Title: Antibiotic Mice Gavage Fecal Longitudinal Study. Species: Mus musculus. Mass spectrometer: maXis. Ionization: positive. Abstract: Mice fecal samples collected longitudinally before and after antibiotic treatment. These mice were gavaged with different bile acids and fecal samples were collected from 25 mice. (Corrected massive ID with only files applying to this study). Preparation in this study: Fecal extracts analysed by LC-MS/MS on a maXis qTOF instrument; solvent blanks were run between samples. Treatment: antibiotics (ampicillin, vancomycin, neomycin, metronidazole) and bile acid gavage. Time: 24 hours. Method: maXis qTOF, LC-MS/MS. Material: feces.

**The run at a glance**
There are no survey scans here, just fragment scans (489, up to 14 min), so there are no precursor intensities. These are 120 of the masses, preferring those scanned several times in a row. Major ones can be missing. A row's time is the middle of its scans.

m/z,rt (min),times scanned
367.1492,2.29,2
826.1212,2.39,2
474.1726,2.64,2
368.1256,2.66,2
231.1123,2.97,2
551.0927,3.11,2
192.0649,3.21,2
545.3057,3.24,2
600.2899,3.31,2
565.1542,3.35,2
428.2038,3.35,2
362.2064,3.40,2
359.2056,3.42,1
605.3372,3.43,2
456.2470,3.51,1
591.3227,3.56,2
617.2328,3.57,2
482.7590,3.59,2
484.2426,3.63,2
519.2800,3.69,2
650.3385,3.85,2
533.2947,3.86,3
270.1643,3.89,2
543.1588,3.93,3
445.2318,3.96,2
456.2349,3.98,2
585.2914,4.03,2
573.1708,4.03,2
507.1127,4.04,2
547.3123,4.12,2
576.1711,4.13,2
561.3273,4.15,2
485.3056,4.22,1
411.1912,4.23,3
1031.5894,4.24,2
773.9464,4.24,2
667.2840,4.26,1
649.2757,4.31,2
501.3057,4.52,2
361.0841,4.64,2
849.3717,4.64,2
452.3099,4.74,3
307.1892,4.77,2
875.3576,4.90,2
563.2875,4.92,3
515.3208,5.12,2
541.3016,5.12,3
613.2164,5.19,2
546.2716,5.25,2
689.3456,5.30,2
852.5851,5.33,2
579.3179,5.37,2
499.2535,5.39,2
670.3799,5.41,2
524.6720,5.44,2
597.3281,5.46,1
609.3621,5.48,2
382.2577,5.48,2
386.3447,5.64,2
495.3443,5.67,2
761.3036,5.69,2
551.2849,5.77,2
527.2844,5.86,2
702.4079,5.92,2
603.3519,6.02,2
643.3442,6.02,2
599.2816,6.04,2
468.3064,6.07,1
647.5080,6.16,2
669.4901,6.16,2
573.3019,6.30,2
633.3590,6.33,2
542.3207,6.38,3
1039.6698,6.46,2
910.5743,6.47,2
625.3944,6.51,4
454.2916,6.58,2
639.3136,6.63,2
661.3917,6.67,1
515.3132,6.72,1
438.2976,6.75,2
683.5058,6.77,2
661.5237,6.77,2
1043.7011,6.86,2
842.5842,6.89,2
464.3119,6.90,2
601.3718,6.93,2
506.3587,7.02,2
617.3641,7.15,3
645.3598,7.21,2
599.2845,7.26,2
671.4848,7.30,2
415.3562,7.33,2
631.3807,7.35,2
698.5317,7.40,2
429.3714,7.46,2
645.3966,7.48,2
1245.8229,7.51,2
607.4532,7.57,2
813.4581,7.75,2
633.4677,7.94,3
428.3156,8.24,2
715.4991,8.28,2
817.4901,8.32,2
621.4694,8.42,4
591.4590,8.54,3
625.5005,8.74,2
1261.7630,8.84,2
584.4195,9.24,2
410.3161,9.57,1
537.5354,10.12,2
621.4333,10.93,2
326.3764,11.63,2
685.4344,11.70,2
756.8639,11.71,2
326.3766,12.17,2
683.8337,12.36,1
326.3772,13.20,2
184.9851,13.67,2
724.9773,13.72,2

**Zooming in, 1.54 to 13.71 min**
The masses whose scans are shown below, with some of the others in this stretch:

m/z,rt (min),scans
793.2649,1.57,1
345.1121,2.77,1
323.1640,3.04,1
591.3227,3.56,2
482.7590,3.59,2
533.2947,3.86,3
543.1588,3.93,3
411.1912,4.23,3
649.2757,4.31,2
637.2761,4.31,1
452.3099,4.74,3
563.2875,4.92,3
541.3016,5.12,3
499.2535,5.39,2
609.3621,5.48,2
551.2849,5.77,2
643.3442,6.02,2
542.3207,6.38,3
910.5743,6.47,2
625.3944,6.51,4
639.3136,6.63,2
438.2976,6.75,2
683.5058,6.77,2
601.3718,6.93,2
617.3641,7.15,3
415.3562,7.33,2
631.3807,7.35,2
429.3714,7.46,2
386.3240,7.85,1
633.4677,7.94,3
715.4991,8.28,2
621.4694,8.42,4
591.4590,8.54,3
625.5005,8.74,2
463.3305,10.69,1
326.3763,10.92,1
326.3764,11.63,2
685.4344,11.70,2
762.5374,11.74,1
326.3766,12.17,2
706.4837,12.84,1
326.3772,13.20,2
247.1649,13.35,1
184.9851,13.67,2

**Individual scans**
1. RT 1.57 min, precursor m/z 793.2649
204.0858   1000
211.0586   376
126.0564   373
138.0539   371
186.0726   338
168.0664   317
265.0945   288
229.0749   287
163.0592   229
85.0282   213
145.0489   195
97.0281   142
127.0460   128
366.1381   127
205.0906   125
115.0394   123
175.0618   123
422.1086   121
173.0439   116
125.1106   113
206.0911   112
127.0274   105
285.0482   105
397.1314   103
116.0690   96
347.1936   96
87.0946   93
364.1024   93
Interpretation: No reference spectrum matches. No confident formula. Low-mass fragments fit 115.0394 C5H7O3+, 97.0281 C5H5O2+, 85.0282 C4H5O2+.

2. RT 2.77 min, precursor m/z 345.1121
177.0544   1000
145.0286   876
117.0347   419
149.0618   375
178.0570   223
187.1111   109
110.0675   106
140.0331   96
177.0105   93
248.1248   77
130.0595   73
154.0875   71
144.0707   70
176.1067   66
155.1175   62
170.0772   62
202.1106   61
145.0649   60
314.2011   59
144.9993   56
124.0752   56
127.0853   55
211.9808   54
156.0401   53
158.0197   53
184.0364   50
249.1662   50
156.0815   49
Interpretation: Likely formula C19H17FO5 ([M+H]+, ion C19H18FO5+). A better scan would help confirm this. (p = 0.73).
Structure candidates for C19H17FO5 [M+H]+, most likely first:
COc1cc(C=CC(=O)OC(C)C(=O)c2ccc(F)cc2)ccc1O, p=0.19
something else, p=0.81
Assigned peaks:
117.0347: C5H6FO2+
187.1111: C13H15O+

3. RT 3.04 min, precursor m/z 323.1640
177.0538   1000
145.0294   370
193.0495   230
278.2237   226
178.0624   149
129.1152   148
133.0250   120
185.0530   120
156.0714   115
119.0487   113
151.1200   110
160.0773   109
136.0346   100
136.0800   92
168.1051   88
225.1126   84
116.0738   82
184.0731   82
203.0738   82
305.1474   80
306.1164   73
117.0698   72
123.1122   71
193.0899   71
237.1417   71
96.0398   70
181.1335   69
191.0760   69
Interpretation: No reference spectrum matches. No confident formula. Low-mass fragments fit 117.0698 C9H9+.

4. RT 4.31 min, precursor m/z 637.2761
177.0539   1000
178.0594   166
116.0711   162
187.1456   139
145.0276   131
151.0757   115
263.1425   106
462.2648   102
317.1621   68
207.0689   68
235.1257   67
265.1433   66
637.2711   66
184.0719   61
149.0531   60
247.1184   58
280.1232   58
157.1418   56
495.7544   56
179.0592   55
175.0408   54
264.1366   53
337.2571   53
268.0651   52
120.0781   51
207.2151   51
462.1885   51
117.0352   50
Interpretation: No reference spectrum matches. No confident formula. Low-mass fragments fit 151.0757 C9H11O2+, 116.0711 C5H10NO2+.

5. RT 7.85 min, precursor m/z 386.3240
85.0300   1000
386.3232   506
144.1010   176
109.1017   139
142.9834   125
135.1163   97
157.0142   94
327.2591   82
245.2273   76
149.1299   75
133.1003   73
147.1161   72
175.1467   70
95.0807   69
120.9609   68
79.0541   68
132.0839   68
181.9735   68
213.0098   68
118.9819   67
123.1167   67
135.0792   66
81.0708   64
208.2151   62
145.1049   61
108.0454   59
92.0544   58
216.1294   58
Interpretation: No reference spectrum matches. No confident formula. Low-mass fragments fit 147.1161 C11H15+, 135.1163 C10H15+, 133.1003 C10H13+, 123.1167 C9H15+, 79.0541 C6H7+.

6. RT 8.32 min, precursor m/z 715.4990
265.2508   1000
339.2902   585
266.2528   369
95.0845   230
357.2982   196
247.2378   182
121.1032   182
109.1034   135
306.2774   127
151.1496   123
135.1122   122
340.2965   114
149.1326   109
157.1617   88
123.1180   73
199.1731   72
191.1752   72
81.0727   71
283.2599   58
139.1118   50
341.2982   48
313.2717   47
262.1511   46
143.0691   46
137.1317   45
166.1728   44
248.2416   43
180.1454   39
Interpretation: Likely formula C40H66N4O7 ([M+H]+, ion C40H67N4O7+). (p = 0.90). Class: Polypeptides. A better scan would help confirm this.
Assigned peaks:
95.0845: C7H11+
135.1122: C5H15N2O2+
137.1317: C10H17+
139.1118: C9H15O+
143.0691: C7H11O3+
149.1326: C11H17+
191.1752: C9H23N2O2+
247.2378: C13H31N2O2+
306.2774: C20H36NO+
339.2902: C21H39O3+
357.2982: C21H41O4+

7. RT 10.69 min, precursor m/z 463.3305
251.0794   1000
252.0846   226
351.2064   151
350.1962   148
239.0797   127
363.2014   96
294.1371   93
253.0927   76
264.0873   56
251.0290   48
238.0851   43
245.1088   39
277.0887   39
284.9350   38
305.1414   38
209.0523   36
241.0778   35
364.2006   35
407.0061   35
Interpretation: The ion is C30H43N2O2+. A better scan would help confirm this.

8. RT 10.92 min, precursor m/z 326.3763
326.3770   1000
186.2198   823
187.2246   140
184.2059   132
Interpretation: Tentative composition C22H48N+. A better scan would help confirm this.

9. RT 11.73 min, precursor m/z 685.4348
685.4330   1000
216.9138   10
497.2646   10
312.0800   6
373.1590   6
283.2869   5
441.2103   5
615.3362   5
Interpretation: Tentative composition C42H63NaO4P+. This ion alone may not settle the call.

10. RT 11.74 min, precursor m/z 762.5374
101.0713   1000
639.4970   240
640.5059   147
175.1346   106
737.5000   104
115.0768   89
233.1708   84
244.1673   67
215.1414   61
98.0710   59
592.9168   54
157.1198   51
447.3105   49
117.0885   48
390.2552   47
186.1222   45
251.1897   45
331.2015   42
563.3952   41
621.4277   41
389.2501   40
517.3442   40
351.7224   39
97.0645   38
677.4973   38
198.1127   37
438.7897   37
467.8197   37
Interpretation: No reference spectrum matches. No confident formula. Low-mass fragments fit 101.0713 C4H9N2O+, 98.0710 C4H8N3+.

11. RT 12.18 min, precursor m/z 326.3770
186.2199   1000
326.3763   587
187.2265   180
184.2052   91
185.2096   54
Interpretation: The ion is C22H48N+. A better scan would help confirm this.

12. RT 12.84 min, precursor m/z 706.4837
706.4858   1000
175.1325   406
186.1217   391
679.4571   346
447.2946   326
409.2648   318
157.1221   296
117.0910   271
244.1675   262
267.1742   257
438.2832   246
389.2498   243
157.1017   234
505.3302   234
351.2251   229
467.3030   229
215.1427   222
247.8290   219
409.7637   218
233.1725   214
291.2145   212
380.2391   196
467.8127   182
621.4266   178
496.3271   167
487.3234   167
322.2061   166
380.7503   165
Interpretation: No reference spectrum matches. No confident formula. Low-mass fragments fit 157.1221 C9H17O2+, 117.0910 C6H13O2+.

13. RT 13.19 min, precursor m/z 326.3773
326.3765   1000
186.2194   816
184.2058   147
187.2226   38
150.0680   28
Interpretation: The ion is C22H48N+. A better scan would help confirm this.

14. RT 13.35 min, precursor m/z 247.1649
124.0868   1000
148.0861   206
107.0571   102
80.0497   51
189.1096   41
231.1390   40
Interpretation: Tentative composition C12H19N6+. (p = 0.74).
Assigned peaks:
80.0497: C5H6N+
124.0868: C6H10N3+
148.0861: C8H10N3+

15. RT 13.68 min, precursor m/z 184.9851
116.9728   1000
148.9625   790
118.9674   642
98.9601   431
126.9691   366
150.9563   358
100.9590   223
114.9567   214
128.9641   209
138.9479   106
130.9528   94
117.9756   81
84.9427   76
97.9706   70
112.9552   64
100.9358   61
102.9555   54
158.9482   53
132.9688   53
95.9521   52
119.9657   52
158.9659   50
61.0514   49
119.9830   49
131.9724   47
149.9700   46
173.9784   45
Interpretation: Likely inorganic or metal-containing ion. (p = 0.80)

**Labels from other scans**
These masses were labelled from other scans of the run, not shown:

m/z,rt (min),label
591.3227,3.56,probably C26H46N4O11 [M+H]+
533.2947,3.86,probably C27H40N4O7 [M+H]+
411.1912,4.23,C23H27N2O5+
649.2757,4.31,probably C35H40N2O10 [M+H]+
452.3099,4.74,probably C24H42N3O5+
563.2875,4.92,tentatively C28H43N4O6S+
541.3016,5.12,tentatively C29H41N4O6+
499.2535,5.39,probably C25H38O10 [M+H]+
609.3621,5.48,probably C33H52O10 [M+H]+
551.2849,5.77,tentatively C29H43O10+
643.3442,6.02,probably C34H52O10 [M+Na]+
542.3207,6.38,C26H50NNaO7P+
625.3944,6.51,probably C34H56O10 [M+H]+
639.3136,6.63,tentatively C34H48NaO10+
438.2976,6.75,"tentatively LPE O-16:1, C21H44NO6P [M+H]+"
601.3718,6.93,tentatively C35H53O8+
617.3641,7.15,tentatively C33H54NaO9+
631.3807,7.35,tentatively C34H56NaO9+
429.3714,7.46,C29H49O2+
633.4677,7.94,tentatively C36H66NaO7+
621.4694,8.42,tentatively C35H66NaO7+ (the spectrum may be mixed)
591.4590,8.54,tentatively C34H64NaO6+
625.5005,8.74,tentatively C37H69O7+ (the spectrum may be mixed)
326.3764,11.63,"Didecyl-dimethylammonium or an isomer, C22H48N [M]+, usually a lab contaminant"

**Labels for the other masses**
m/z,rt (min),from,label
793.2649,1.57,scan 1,unlabelled
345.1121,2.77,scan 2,probably C19H17FO5 [M+H]+
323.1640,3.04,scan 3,unlabelled
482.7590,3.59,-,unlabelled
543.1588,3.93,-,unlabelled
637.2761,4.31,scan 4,unlabelled
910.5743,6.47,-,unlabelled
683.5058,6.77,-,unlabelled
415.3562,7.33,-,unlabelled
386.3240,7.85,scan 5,unlabelled
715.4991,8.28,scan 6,probably C40H66N4O7 [M+H]+
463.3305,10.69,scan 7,probably C30H43N2O2+
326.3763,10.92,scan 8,tentatively C22H48N+
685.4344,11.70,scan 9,tentatively C42H63NaO4P+
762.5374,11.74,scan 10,unlabelled
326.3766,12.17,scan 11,probably C22H48N+
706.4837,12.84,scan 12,unlabelled
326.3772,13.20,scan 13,probably C22H48N+
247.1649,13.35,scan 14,tentatively C12H19N6+
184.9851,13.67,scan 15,probably an inorganic or metal-containing ion